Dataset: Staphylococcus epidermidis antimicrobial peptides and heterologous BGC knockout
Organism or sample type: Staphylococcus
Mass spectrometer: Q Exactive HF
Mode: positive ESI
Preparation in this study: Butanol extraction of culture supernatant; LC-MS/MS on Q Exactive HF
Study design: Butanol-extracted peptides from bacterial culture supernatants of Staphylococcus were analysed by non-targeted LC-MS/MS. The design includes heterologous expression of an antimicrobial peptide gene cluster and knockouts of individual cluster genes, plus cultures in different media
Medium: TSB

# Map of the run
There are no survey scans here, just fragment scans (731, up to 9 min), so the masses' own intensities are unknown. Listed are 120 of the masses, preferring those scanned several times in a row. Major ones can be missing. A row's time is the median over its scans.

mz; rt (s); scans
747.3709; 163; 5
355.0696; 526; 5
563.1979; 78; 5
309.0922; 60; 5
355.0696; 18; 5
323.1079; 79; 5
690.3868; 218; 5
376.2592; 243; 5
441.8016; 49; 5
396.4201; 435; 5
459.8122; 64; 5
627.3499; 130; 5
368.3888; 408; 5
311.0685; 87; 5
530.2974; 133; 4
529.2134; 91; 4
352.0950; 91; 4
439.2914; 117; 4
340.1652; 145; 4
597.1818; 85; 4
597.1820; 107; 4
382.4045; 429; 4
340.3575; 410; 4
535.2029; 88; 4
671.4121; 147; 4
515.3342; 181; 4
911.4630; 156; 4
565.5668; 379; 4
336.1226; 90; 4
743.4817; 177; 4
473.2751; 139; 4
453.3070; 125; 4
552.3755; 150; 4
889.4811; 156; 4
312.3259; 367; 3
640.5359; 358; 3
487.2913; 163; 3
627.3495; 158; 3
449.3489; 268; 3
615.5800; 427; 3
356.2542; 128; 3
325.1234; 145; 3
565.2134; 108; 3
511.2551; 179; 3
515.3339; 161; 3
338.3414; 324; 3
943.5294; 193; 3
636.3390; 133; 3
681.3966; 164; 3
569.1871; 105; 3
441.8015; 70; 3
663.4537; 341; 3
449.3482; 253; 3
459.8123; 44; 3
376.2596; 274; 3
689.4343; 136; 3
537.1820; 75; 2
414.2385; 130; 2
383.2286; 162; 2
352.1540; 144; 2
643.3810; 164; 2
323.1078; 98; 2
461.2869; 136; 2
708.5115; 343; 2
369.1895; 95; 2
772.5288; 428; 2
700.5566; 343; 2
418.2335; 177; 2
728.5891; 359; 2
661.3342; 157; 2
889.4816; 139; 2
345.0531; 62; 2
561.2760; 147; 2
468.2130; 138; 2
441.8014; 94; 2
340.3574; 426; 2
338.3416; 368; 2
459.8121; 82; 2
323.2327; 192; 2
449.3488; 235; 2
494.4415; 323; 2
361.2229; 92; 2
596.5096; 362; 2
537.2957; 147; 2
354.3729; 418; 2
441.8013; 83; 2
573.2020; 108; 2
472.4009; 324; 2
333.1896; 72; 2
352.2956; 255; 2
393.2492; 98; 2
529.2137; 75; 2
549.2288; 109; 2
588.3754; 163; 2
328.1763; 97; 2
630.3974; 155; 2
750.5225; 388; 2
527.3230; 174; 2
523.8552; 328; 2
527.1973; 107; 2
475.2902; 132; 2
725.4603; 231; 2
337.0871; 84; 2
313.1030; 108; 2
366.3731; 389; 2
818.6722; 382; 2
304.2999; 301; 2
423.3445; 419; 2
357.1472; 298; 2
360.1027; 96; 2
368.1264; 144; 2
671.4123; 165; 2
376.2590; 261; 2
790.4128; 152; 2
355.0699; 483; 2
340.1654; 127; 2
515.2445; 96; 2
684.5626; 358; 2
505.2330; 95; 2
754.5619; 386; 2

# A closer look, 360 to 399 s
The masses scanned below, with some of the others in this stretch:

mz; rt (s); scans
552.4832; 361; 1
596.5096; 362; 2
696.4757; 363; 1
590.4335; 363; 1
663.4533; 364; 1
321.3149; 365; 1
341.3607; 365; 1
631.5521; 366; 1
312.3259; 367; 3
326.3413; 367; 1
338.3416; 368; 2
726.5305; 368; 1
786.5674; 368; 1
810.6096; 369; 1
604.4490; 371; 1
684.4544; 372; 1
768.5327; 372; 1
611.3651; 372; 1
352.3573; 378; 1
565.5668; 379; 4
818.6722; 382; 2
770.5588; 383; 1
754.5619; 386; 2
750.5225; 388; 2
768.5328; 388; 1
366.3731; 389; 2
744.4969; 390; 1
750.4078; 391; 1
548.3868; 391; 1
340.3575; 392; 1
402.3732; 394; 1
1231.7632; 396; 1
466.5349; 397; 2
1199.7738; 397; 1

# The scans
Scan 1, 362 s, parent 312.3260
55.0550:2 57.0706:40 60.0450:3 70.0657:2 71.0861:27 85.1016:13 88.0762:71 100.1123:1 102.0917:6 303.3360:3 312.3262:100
C20H42NO+; most likely C20H41NO as [M+H]+. No structure assigned. Estimated probability 0.95.
Peak formulas, by exact mass: m/z 312.3262 C20H42NO+ (precursor); m/z 102.0917 C5H12NO+; m/z 88.0762 C4H10NO+; m/z 85.1016 C6H13+; m/z 71.0861 C5H11+; m/z 60.0450 C2H6NO+; m/z 57.0706 C4H9+
Chance of each structure for C20H41NO [M+H]+: N-hexadecylbutanamide, CCCCCCCCCCCCCCCCNC(=O)CCC, p=35%; N-hexadecyl-2-methylpropanamide, CCCCCCCCCCCCCCCCNC(=O)C(C)C, p=4%; something else, p=61%

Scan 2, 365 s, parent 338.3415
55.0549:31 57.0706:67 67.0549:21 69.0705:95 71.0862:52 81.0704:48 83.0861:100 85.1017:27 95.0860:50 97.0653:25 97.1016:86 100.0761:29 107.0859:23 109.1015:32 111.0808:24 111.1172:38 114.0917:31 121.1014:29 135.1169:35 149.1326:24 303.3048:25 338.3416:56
C22H44NO+; most likely C22H43NO as [M+H]+. No structure assigned. Estimated probability 0.94. Class: Fatty Acyls.
Peak formulas, by exact mass: m/z 338.3416 C22H44NO+ (precursor); m/z 303.3048 C22H39+; m/z 149.1326 C11H17+; m/z 135.1169 C10H15+; m/z 121.1014 C9H13+; m/z 114.0917 C6H12NO+; m/z 111.1172 C8H15+; m/z 111.0808 C7H11O+; m/z 109.1015 C8H13+; m/z 107.0859 C8H11+; m/z 100.0761 C5H10NO+; m/z 97.1016 C7H13+; m/z 97.0653 C6H9O+; m/z 95.0860 C7H11+; m/z 85.1017 C6H13+; m/z 83.0861 C6H11+; m/z 81.0704 C6H9+; m/z 71.0862 C5H11+; m/z 69.0705 C5H9+; m/z 67.0549 C5H7+; m/z 57.0706 C4H9+; m/z 55.0549 C4H7+

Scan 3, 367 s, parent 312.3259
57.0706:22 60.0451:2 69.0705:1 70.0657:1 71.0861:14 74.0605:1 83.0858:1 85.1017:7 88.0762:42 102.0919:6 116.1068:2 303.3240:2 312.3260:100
Tentatively Icosanamide, CCCCCCCCCCCCCCCCCCCC(N)=O or a related isomer (C20H41NO, [M+H]+). Estimated probability 0.52.
Peak formulas, by exact mass: m/z 312.3260 C20H42NO+ (precursor); m/z 102.0919 C5H12NO+; m/z 88.0762 C4H10NO+; m/z 85.1017 C6H13+; m/z 71.0861 C5H11+; m/z 57.0706 C4H9+
Chance of each structure for C20H41NO [M+H]+: Icosanamide, CCCCCCCCCCCCCCCCCCCC(N)=O, p=35%; something else, p=65%

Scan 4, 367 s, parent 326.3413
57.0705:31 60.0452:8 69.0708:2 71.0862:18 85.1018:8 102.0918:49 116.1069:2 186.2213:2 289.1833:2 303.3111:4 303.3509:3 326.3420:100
C21H44NO+; most likely C21H43NO as [M+H]+. No structure assigned. Estimated probability 0.93.
Peak formulas, by exact mass: m/z 326.3420 C21H44NO+ (precursor); m/z 186.2213 C12H28N+; m/z 102.0918 C5H12NO+; m/z 85.1018 C6H13+; m/z 71.0862 C5H11+; m/z 69.0708 C5H9+; m/z 60.0452 C2H6NO+; m/z 57.0705 C4H9+
Chance of each structure for C21H43NO [M+H]+: CCCCCCCCCCCCCCCCNC(=O)CC(C)C (in silico), p=11%; something else, p=89%

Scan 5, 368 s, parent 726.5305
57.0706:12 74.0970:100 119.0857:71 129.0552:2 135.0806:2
Ranked ion formulas (unconfirmed): C44H72NO7+, score 0.79. Top candidate: [M+H]+ of C44H71NO7. Assuming C44H72NO7+: assigned ions: 119.0857 C9H11+, 74.0970 C4H12N+, 57.0706 C4H9+.

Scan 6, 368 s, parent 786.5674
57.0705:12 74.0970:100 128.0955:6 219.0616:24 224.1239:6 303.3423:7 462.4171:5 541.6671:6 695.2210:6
Small ions: 74.0970 C4H12N+, 57.0705 C4H9+.

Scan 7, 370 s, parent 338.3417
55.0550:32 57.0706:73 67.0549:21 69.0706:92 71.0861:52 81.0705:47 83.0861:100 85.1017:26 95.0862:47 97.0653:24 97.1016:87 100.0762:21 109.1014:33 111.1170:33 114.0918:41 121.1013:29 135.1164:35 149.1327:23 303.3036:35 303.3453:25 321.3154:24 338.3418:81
C22H44NO+; most likely C22H43NO as [M+H]+. No structure assigned. Estimated probability 0.93.
Peak formulas, by exact mass: m/z 338.3418 C22H44NO+ (precursor); m/z 321.3154 C22H41O+; m/z 149.1327 C11H17+; m/z 135.1164 C10H15+; m/z 121.1013 C9H13+; m/z 114.0918 C6H12NO+; m/z 111.1170 C8H15+; m/z 109.1014 C8H13+; m/z 100.0762 C5H10NO+; m/z 97.1016 C7H13+; m/z 97.0653 C6H9O+; m/z 95.0862 C7H11+; m/z 85.1017 C6H13+; m/z 83.0861 C6H11+; m/z 81.0705 C6H9+; m/z 71.0861 C5H11+; m/z 69.0706 C5H9+; m/z 67.0549 C5H7+; m/z 57.0706 C4H9+; m/z 55.0550 C4H7+

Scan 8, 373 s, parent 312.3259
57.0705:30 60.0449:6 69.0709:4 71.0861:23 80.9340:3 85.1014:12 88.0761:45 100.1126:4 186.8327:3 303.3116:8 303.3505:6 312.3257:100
C20H42NO+; most likely C20H41NO as [M+H]+. No structure assigned. Estimated probability 0.84.
Peak formulas, by exact mass: m/z 312.3257 C20H42NO+ (precursor); m/z 100.1126 C6H14N+; m/z 88.0761 C4H10NO+; m/z 85.1014 C6H13+; m/z 71.0861 C5H11+; m/z 69.0709 C5H9+; m/z 60.0449 C2H6NO+; m/z 57.0705 C4H9+
Chance of each structure for C20H41NO [M+H]+: 4-hexadecylmorpholine, CCCCCCCCCCCCCCCCN1CCOCC1, p=13%; something else, p=87%

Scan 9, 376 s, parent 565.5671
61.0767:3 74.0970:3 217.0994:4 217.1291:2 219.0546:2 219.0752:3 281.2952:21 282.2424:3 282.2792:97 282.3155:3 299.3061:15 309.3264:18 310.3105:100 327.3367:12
Likely N-[2-(hexadecanoylamino)ethyl]octadecanamide, CCCCCCCCCCCCCCCCCC(=O)NCCNC(=O)CCCCCCCCCCCCCCC or a close isomer (C36H72N2O2, [M+H]+). Estimated probability 0.73.
Peak formulas, by exact mass: m/z 310.3105 C20H40NO+; m/z 309.3264 C20H41N2+; m/z 299.3061 C18H39N2O+; m/z 282.2792 C18H36NO+; m/z 281.2952 C18H37N2+

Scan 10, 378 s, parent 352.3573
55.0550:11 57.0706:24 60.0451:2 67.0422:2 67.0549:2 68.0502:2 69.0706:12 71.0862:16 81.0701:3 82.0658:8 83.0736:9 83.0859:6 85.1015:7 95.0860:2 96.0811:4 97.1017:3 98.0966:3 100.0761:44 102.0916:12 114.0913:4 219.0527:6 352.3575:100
Ion formula C23H46NO+; adduct and structure open. Estimated probability 0.96.
Peak formulas, by exact mass: m/z 352.3575 C23H46NO+ (precursor); m/z 114.0913 C6H12NO+; m/z 102.0916 C5H12NO+; m/z 100.0761 C5H10NO+; m/z 98.0966 C6H12N+; m/z 97.1017 C7H13+; m/z 96.0811 C6H10N+; m/z 95.0860 C7H11+; m/z 85.1015 C6H13+; m/z 83.0859 C6H11+; m/z 82.0658 C5H8N+; m/z 81.0701 C6H9+; m/z 71.0862 C5H11+; m/z 69.0706 C5H9+; m/z 68.0502 C4H6N+; m/z 67.0549 C5H7+; m/z 60.0451 C2H6NO+; m/z 57.0706 C4H9+; m/z 55.0550 C4H7+

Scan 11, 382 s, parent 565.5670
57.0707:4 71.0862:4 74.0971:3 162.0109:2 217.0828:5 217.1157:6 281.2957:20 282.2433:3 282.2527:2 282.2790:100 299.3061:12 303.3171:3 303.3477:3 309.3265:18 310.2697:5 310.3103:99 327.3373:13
Likely N-[2-(hexadecanoylamino)ethyl]octadecanamide, CCCCCCCCCCCCCCCCCC(=O)NCCNC(=O)CCCCCCCCCCCCCCC or a close isomer (C36H72N2O2, [M+H]+). Estimated probability 0.72.
Peak formulas, by exact mass: m/z 327.3373 C20H43N2O+; m/z 309.3265 C20H41N2+; m/z 299.3061 C18H39N2O+; m/z 282.2790 C18H36NO+; m/z 281.2957 C18H37N2+; m/z 57.0707 C4H9+

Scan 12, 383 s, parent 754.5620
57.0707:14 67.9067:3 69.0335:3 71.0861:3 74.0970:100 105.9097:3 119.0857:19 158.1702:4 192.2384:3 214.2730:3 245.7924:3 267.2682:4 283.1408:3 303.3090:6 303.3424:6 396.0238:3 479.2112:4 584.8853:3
Ranked ion formulas (unconfirmed): C46H76NO7+, score 0.33. Small ions: 119.0857 C9H11+, 74.0970 C4H12N+.

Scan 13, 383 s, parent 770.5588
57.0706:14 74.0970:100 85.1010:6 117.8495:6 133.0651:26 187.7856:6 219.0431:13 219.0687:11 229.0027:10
Small ions: 85.1010 C6H13+, 74.0970 C4H12N+.

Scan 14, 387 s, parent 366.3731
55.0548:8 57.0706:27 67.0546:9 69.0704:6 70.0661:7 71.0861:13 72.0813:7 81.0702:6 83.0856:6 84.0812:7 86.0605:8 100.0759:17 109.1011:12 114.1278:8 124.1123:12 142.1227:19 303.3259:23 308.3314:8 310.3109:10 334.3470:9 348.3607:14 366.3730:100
Ion formula probably C24H48NO+. Estimated probability 0.81.
Peak formulas, by exact mass: m/z 366.3730 C24H48NO+ (precursor); m/z 334.3470 C23H44N+; m/z 310.3109 C20H40NO+; m/z 308.3314 C21H42N+; m/z 142.1227 C8H16NO+; m/z 124.1123 C8H14N+; m/z 114.1278 C7H16N+; m/z 109.1011 C8H13+; m/z 100.0759 C5H10NO+; m/z 86.0605 C4H8NO+; m/z 84.0812 C5H10N+; m/z 83.0856 C6H11+; m/z 81.0702 C6H9+; m/z 72.0813 C4H10N+; m/z 71.0861 C5H11+; m/z 70.0661 C4H8N+; m/z 69.0704 C5H9+; m/z 67.0546 C5H7+; m/z 57.0706 C4H9+; m/z 55.0548 C4H7+
Chance of each structure for C24H49NO2 [M+H-H2O]+: methyl 11-(dodecylamino)undecanoate, CCCCCCCCCCCCNCCCCCCCCCCC(=O)OC, p=12%; something else, p=88%

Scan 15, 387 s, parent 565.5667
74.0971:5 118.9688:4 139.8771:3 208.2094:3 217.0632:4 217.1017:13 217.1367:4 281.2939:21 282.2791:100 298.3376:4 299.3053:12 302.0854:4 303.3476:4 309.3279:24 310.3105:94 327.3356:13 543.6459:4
Likely N-[2-(hexadecanoylamino)ethyl]octadecanamide, CCCCCCCCCCCCCCCCCC(=O)NCCNC(=O)CCCCCCCCCCCCCCC or a close isomer (C36H72N2O2, [M+H]+). Estimated probability 0.72.
Peak formulas, by exact mass: m/z 310.3105 C20H40NO+; m/z 309.3279 C20H41N2+; m/z 282.2791 C18H36NO+; m/z 74.0971 C4H12N+

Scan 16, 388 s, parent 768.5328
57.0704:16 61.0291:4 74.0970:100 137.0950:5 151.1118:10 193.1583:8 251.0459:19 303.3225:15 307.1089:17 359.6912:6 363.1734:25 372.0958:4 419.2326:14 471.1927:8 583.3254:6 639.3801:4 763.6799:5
Small ions: 151.1118 C10H15O+, 74.0970 C4H12N+, 57.0704 C4H9+.

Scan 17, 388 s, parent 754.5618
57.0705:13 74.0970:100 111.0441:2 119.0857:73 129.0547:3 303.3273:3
Ranked ion formulas (unconfirmed): C46H76NO7+, score 0.87. Top candidate: [M+H]+ of C46H75NO7. Assuming C46H76NO7+: assigned product ions: 119.0857 C9H11+, 74.0970 C4H12N+, 57.0705 C4H9+.

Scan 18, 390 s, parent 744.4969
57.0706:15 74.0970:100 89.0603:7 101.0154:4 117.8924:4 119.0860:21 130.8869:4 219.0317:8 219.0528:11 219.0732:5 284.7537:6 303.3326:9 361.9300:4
Small ions: 119.0860 C9H11+, 89.0603 C4H9O2+, 74.0970 C4H12N+.

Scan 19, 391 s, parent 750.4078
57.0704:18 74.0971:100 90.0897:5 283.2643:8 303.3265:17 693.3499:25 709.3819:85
Ranked ion formulas (unconfirmed): C39H60NO13+, score 0.09. Small ions: 74.0971 C4H12N+, 57.0704 C4H9+.

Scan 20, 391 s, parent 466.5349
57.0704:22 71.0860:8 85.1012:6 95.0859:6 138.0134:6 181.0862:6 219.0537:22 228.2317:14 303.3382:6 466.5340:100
Ion formula C32H68N+; adduct and structure open.

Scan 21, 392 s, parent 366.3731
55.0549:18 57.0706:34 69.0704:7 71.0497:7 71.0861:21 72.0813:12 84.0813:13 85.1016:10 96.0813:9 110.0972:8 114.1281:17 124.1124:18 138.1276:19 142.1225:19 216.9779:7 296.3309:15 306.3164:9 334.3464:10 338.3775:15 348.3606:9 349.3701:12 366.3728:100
Ion formula probably C24H48NO+. Estimated probability 0.82.
Peak formulas, by exact mass: m/z 366.3728 C24H48NO+ (precursor); m/z 306.3164 C21H40N+; m/z 142.1225 C8H16NO+; m/z 138.1276 C9H16N+; m/z 124.1124 C8H14N+; m/z 114.1281 C7H16N+; m/z 110.0972 C7H12N+; m/z 96.0813 C6H10N+; m/z 85.1016 C6H13+; m/z 84.0813 C5H10N+; m/z 72.0813 C4H10N+; m/z 71.0861 C5H11+; m/z 71.0497 C4H7O+; m/z 69.0704 C5H9+; m/z 57.0706 C4H9+; m/z 55.0549 C4H7+

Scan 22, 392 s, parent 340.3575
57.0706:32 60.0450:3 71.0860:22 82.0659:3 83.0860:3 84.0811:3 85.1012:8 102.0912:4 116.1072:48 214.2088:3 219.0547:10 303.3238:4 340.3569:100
C22H46NO+; most likely C22H45NO as [M+H]+. No structure assigned. Estimated probability 0.88.
Peak formulas, by exact mass: m/z 340.3569 C22H46NO+ (precursor); m/z 116.1072 C6H14NO+; m/z 102.0912 C5H12NO+; m/z 85.1012 C6H13+; m/z 84.0811 C5H10N+; m/z 83.0860 C6H11+; m/z 82.0659 C5H8N+; m/z 71.0860 C5H11+; m/z 60.0450 C2H6NO+; m/z 57.0706 C4H9+

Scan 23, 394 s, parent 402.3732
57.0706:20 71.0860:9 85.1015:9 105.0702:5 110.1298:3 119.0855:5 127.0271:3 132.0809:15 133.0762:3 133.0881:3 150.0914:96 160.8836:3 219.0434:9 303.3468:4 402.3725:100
Ion formula probably C27H48NO+. Estimated probability 0.90.
Peak formulas, by exact mass: m/z 402.3725 C27H48NO+ (precursor); m/z 150.0914 C9H12NO+; m/z 132.0809 C9H10N+; m/z 119.0855 C9H11+; m/z 105.0702 C8H9+; m/z 85.1015 C6H13+; m/z 71.0860 C5H11+; m/z 57.0706 C4H9+

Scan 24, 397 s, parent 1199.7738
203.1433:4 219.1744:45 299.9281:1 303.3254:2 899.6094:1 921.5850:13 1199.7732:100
Best structure, with high confidence: Antioxidant 1010, CC(C)(C)c1cc(CCC(=O)OCC(COC(=O)CCc2cc(C(C)(C)C)c(O)c(C(C)(C)C)c2)(COC(=O)CCc2cc(C(C)(C)C)c(O)c(C(C)(C)C)c2)COC(=O)CCc2cc(C(C)(C)C)c(O)c(C(C)(C)C)c2)cc(C(C)(C)C)c1O (C73H108O12, [M+Na]+). Estimated probability 0.92.
Peak formulas, by exact mass: m/z 1199.7732 C73H108NaO12+ (precursor); m/z 921.5850 C56H82NaO9+; m/z 219.1744 C15H23O+ from *Cc1cc(C(C)(C)C)c(O)c(C(C)(C)C)c1; m/z 203.1433 C14H19O+
Chance of each structure for C73H108O12 [M+Na]+: Antioxidant 1010, CC(C)(C)c1cc(CCC(=O)OCC(COC(=O)CCc2cc(C(C)(C)C)c(O)c(C(C)(C)C)c2)(COC(=O)CCc2cc(C(C)(C)C)c(O)c(C(C)(C)C)c2)COC(=O)CCc2cc(C(C)(C)C)c(O)c(C(C)(C)C)c2)cc(C(C)(C)C)c1O, p=92%; something else, p=8%

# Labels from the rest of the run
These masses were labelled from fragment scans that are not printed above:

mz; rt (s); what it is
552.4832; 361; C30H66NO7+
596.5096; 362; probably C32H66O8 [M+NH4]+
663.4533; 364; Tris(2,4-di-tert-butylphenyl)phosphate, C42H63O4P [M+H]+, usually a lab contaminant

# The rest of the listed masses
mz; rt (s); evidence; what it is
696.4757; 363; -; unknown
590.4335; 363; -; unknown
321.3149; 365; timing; probably [M+H-NH3]+ of the molecule that gives 338.3416 (C22H43NO)
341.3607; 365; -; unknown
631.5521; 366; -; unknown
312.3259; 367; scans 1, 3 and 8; tentatively Icosanamide or an isomer, C20H41NO [M+H]+
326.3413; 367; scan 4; probably C21H43NO [M+H]+
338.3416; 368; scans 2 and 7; probably C22H43NO [M+H]+
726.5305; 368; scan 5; unknown
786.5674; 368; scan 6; unknown
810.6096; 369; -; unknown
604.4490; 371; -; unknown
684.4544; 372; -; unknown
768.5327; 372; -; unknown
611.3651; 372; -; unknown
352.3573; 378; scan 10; C23H46NO+
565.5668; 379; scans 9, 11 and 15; likely N-[2-(hexadecanoylamino)ethyl]octadecanamide or an isomer, C36H72N2O2 [M+H]+, usually a lab contaminant
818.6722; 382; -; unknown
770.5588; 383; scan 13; unknown
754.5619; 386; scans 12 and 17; unknown
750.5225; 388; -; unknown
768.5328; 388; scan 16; unknown
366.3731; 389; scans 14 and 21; tentatively C24H48NO+
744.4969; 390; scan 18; unknown
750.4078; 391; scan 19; unknown
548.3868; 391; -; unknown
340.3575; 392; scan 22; probably C22H45NO [M+H]+
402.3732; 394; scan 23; tentatively C27H48NO+
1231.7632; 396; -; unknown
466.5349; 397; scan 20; probably C32H68N+
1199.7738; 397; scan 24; Antioxidant 1010, C73H108O12 [M+Na]+, usually a lab contaminant

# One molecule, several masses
- At 368 s, 2 masses probably come from one molecule, C22H43NO: 338.3416 [M+H]+ and 321.3149 [M+H-NH3]+.